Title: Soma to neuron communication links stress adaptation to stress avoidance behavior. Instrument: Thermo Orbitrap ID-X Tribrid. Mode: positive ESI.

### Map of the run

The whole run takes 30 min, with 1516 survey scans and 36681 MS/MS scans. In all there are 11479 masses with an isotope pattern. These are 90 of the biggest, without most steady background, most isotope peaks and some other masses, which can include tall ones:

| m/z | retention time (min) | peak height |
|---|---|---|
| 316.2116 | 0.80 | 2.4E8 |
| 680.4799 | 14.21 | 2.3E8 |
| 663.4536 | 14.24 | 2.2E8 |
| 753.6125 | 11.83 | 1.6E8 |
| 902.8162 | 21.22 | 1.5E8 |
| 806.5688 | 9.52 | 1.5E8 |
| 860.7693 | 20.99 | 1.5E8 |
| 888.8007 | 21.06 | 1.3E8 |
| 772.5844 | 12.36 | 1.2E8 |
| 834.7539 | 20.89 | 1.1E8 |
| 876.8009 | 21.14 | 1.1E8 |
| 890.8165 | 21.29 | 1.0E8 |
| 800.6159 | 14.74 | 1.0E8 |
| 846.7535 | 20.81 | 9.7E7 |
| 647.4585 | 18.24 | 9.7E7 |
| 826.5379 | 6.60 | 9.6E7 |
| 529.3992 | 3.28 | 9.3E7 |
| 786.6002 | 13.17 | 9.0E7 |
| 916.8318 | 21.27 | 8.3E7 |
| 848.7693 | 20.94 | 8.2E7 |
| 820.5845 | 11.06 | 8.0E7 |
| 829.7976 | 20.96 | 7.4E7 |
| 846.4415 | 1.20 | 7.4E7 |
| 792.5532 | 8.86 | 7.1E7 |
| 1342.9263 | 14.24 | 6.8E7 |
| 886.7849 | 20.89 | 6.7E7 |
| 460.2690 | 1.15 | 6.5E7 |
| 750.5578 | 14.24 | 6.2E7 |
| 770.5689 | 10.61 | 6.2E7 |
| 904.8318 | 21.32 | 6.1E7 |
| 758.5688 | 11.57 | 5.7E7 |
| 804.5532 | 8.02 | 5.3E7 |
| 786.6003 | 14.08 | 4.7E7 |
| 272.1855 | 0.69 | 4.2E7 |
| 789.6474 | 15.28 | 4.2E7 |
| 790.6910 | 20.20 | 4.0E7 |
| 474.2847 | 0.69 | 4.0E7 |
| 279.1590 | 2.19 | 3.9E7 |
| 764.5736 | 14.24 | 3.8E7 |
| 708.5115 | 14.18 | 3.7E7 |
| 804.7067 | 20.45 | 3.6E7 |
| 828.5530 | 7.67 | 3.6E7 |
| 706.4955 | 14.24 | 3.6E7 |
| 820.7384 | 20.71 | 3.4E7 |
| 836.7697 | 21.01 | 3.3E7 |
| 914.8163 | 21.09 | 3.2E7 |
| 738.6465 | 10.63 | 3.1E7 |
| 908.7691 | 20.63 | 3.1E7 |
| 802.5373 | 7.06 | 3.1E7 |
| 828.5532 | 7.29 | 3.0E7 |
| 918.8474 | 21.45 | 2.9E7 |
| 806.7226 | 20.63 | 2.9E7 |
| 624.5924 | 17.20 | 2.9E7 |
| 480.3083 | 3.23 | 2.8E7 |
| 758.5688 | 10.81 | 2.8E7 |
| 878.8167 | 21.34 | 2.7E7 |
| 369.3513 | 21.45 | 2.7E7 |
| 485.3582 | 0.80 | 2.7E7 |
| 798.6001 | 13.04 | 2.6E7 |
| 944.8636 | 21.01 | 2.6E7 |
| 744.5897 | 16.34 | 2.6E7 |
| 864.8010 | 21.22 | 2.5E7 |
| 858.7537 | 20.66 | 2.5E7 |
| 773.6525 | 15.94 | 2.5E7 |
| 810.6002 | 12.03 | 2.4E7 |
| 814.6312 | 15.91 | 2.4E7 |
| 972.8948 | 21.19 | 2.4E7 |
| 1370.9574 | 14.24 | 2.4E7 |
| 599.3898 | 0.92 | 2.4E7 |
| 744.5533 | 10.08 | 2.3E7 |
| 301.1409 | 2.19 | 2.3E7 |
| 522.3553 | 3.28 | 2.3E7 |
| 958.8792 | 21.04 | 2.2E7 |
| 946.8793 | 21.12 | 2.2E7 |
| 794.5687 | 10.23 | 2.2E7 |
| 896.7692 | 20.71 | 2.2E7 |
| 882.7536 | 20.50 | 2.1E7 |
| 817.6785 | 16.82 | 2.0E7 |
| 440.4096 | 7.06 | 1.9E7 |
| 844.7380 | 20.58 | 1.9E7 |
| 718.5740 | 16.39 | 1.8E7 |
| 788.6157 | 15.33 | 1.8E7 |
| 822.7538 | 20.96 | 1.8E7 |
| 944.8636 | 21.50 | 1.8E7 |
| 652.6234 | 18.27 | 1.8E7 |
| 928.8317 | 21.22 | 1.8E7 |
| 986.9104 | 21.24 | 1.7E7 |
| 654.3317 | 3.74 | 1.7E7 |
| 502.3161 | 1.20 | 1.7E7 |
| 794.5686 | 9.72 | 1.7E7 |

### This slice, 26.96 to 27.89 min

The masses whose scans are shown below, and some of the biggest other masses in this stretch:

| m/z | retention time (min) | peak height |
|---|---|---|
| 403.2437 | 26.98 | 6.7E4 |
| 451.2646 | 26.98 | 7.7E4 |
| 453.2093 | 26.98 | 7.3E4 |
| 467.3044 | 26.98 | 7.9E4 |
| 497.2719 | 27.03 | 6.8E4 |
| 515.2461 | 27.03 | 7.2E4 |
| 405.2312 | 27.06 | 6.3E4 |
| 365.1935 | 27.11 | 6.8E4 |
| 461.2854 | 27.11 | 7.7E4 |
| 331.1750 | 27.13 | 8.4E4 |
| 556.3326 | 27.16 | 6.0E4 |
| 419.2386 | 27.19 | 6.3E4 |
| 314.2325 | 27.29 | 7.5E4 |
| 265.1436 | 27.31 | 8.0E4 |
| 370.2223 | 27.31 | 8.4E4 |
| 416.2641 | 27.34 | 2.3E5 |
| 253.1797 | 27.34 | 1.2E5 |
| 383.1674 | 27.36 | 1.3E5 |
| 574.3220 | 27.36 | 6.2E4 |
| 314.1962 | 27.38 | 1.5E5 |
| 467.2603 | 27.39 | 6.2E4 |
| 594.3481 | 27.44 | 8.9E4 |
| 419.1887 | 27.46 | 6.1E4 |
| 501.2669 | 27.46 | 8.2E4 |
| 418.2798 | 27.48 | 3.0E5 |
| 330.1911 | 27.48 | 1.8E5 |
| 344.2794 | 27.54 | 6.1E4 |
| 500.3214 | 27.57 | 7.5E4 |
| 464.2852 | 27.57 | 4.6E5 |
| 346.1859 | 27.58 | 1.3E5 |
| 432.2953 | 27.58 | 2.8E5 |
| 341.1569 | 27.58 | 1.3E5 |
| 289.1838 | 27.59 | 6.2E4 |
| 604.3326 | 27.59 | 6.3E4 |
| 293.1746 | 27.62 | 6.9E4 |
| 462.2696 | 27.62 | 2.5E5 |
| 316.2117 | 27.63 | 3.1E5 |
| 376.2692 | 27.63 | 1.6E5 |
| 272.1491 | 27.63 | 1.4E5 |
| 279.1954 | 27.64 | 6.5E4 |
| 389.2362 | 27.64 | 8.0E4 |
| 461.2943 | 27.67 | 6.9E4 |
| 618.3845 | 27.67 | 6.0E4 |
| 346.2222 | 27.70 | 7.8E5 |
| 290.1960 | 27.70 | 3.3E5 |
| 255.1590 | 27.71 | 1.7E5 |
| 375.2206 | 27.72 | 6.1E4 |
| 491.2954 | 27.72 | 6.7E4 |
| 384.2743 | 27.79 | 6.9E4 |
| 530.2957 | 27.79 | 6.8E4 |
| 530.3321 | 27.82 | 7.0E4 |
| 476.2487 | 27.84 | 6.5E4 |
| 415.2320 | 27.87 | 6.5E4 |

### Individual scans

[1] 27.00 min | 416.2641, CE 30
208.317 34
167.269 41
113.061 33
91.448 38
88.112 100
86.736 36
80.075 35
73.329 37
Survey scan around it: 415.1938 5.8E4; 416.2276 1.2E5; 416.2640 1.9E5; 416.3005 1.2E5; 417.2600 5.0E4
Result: Best ion formula, uncertain: C21H38NO7+. This scan alone may not settle the call. Some main peaks are unassigned, so the spectrum may be mixed. The spectrum may be mixed.

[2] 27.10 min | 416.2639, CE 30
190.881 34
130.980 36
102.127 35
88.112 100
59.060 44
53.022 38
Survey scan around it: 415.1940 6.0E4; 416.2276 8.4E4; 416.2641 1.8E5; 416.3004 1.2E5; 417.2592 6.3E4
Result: Best ion formula, uncertain: C21H38NO7+. This scan alone may not settle the call. Some main peaks are unassigned, so the spectrum may be mixed. The spectrum may be mixed.

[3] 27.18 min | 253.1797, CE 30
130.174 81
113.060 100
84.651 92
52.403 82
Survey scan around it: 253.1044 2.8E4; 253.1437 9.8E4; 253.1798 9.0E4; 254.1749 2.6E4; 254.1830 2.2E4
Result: The ion is C15H25O3+. This scan alone may not settle the call. Some main peaks are unassigned, so the spectrum may be mixed. The spectrum may be mixed.

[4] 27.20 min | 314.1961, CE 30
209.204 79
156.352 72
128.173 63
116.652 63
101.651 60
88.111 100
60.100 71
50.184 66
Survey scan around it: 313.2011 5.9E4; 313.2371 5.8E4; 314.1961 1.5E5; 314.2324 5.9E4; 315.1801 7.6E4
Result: Best ion formula, uncertain: C16H28NO5+. This scan alone may not settle the call. Some main peaks are unassigned, so the spectrum may be mixed.

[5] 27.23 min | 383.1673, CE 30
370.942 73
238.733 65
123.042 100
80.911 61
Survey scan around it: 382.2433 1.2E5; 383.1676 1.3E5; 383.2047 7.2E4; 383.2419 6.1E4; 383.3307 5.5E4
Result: Best ion formula, uncertain: C17H28NaO8+. Another ion of the same compound would help confirm this. The spectrum may be mixed.

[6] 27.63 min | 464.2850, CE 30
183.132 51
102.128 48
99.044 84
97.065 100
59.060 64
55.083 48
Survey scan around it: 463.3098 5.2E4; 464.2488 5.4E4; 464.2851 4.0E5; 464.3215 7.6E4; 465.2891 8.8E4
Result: Best ion formula, uncertain: C22H42NO9+. This scan alone may not settle the call.
Peak formulas, by exact mass: m/z 99.044 C5H7O2+ | m/z 97.065 C6H9O+

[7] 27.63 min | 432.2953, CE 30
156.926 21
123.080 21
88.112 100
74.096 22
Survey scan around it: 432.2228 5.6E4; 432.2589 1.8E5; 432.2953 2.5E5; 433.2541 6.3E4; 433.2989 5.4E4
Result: Best ion formula, uncertain: C22H42NO7+. This scan alone may not settle the call. The spectrum may be mixed.
Peak formulas, by exact mass: m/z 123.080 C8H11O+ | m/z 88.112 C5H14N+ | m/z 74.096 C4H12N+

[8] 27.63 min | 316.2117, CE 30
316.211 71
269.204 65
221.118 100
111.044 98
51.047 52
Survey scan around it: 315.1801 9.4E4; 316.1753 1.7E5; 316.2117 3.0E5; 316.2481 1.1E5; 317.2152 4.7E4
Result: The ion is C16H30NO5+. This scan alone may not settle the call. The spectrum may be mixed.

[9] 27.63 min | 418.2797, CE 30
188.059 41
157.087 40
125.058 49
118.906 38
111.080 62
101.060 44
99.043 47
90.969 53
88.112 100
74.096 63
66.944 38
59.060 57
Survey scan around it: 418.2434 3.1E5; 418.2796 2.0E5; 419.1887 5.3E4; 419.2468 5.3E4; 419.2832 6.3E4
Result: Best ion formula, uncertain: C21H40NO7+. This scan alone may not settle the call. The spectrum may be mixed.
Peak formulas, by exact mass: m/z 157.087 C11H11N+• | m/z 111.080 C7H11O+ | m/z 101.060 C5H9O2+ | m/z 99.043 C5H7O2+ | m/z 88.112 C5H14N+ | m/z 74.096 C4H12N+

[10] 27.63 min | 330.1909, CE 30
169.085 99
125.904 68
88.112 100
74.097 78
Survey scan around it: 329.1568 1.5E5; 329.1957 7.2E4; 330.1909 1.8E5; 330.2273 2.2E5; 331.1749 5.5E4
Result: Best ion formula, uncertain: C16H28NO6+. The spectrum may be mixed.
Peak formulas, by exact mass: m/z 169.085 C9H13O3+ loss of C7H15NO3 | m/z 88.112 C5H14N+ | m/z 74.097 C4H12N+

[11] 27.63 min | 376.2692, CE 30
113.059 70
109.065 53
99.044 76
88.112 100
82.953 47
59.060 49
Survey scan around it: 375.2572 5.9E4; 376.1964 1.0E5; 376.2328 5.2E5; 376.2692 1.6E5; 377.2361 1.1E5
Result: Best ion formula, uncertain: C19H38NO6+. The spectrum may be mixed.
Peak formulas, by exact mass: m/z 113.059 C6H9O2+ | m/z 109.065 C7H9O+ | m/z 99.044 C5H7O2+ | m/z 88.112 C5H14N+

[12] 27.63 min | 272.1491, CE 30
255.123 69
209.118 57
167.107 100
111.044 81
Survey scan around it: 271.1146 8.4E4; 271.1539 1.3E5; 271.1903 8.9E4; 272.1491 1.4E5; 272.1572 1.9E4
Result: Best ion formula, uncertain: C13H22NO5+.
Peak formulas, by exact mass: m/z 255.123 C13H19O5+ loss of NH3 | m/z 209.118 C12H17O3+ loss of CH5NO2 | m/z 111.044 C6H7O2+ loss of C7H15NO3

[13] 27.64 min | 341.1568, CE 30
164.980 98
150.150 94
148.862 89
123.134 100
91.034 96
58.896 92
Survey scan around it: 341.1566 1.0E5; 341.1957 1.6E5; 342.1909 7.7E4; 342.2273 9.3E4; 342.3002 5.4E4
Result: Best ion formula, uncertain: C15H26NaO7+. Another ion of the same compound would help confirm this. Some main peaks are unassigned, so the spectrum may be mixed. The spectrum may be mixed.

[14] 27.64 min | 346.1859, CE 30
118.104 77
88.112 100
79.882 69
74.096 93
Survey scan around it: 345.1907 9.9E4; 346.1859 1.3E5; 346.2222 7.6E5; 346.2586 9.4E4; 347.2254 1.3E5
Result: Best ion formula, uncertain: C16H28NO7+. The spectrum may be mixed.
Peak formulas, by exact mass: m/z 88.112 C5H14N+ | m/z 74.096 C4H12N+
Possible structures for C16H24O7 [M+NH4]+ (probability): Rhododendrin, CC(CCc1ccc(O)cc1)OC1OC(CO)C(O)C(O)C1O: 0.25 | not listed: 0.75

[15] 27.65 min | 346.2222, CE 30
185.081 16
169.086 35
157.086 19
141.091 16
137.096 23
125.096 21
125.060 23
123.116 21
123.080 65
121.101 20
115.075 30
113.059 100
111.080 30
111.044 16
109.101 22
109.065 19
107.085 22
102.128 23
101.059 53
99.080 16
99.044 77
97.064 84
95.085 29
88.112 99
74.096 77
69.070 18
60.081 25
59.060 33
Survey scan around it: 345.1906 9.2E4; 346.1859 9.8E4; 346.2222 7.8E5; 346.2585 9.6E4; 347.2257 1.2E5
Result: Best ion formula, uncertain: C17H32NO6+. This scan alone may not settle the call.
Peak formulas, by exact mass: m/z 185.081 C9H13O4+ loss of C8H19NO2 | m/z 169.086 C9H13O3+ loss of C8H19NO3 | m/z 157.086 C8H13O3+ loss of C9H19NO3 | m/z 141.091 C8H13O2+ | m/z 137.096 C9H13O+ | m/z 125.096 C8H13O+ | m/z 125.060 C7H9O2+ | m/z 123.116 C9H15+ | m/z 123.080 C8H11O+ | m/z 121.101 C9H13+ | m/z 115.075 C6H11O2+ | m/z 113.059 C6H9O2+ | m/z 111.080 C7H11O+ | m/z 111.044 C6H7O2+ | m/z 109.101 C8H13+ | m/z 109.065 C7H9O+ | m/z 107.085 C8H11+ | m/z 102.128 C6H16N+ | m/z 101.059 C5H9O2+ | m/z 99.080 C6H11O+ | m/z 99.044 C5H7O2+ | m/z 97.064 C6H9O+ | m/z 95.085 C7H11+ | m/z 88.112 C5H14N+ | m/z 74.096 C4H12N+ | m/z 69.070 C5H9+ | m/z 60.081 C3H10N+

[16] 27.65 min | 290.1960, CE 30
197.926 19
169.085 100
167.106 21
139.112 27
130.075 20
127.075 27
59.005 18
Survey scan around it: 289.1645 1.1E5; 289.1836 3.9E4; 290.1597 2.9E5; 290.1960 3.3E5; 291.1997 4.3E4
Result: Best ion formula, uncertain: C14H28NO5+. This scan alone may not settle the call. Some main peaks are unassigned, so the spectrum may be mixed. The spectrum may be mixed.

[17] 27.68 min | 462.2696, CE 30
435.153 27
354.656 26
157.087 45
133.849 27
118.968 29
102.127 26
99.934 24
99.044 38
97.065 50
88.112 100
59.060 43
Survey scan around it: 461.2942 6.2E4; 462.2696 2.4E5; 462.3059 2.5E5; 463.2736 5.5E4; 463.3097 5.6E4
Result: Small ions: 102.127 C6H16N+, 99.044 C5H7O2+, 97.065 C6H9O+, 88.112 C5H14N+, 59.060 C2H7N2+. The spectrum may be mixed.

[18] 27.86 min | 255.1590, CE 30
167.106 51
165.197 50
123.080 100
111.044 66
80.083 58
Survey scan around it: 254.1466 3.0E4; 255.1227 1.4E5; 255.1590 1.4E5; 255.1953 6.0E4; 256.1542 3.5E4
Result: Best ion formula, uncertain: C14H23O4+. This scan alone may not settle the call. The spectrum may be mixed.
Peak formulas, by exact mass: m/z 167.106 C10H15O2+ loss of C4H8O2 | m/z 123.080 C8H11O+ loss of C6H12O3 | m/z 111.044 C6H7O2+ loss of C8H16O2

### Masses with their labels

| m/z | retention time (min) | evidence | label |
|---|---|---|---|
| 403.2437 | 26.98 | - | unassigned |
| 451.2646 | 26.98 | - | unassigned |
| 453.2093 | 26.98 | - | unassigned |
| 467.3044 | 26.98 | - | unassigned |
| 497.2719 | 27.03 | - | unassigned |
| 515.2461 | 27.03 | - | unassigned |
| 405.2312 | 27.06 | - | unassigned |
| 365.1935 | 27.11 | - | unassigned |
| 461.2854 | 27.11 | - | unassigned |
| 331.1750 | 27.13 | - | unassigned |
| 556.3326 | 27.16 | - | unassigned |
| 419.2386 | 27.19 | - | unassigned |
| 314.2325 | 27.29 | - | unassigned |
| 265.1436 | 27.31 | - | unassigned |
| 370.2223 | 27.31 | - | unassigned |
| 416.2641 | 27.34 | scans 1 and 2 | tentatively C21H38NO7+ (the spectrum may be mixed) |
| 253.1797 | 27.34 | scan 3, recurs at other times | probably C15H25O3+ (the spectrum may be mixed) (perhaps background, or a peak's tail) |
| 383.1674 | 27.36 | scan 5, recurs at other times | tentatively C17H28NaO8+ (the spectrum may be mixed) (perhaps background, or a peak's tail) |
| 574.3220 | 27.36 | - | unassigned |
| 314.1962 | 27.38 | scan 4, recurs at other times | tentatively C16H28NO5+ (the spectrum may be mixed) (perhaps background, or a peak's tail) |
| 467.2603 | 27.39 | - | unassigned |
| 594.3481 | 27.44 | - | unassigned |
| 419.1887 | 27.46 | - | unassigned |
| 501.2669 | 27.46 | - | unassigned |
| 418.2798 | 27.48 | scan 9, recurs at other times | tentatively C21H40NO7+ (the spectrum may be mixed) (perhaps background, or a peak's tail) |
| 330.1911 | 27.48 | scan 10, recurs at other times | tentatively C16H28NO6+ (the spectrum may be mixed) (perhaps background, or a peak's tail) |
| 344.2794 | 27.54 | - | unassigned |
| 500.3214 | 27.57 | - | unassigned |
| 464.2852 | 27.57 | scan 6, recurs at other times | tentatively C22H42NO9+ (perhaps background, or a peak's tail) |
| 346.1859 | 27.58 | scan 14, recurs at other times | tentatively C16H28NO7+ (the spectrum may be mixed) (perhaps background, or a peak's tail) |
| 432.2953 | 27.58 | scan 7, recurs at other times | tentatively C22H42NO7+ (the spectrum may be mixed) (perhaps background, or a peak's tail) |
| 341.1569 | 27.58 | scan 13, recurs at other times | tentatively C15H26NaO7+ (the spectrum may be mixed) (perhaps background, or a peak's tail) |
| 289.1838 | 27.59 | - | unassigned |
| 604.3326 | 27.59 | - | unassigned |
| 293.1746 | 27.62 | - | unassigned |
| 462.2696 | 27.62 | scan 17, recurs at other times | unassigned (perhaps background, or a peak's tail) |
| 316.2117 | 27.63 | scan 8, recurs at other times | probably C16H30NO5+ (the spectrum may be mixed) (perhaps background, or a peak's tail) |
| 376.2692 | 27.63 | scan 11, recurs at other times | tentatively C19H38NO6+ (the spectrum may be mixed) (perhaps background, or a peak's tail) |
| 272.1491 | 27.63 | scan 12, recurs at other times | tentatively C13H22NO5+ (perhaps background, or a peak's tail) |
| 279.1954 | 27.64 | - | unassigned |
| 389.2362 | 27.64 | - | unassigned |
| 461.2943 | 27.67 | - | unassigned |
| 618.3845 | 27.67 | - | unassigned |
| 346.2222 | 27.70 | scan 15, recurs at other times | tentatively C17H32NO6+ (perhaps background, or a peak's tail) |
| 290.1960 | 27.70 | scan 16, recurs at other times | tentatively C14H28NO5+ (the spectrum may be mixed) (perhaps background, or a peak's tail) |
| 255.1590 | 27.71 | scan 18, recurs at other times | tentatively C14H23O4+ (the spectrum may be mixed) (perhaps background, or a peak's tail) |
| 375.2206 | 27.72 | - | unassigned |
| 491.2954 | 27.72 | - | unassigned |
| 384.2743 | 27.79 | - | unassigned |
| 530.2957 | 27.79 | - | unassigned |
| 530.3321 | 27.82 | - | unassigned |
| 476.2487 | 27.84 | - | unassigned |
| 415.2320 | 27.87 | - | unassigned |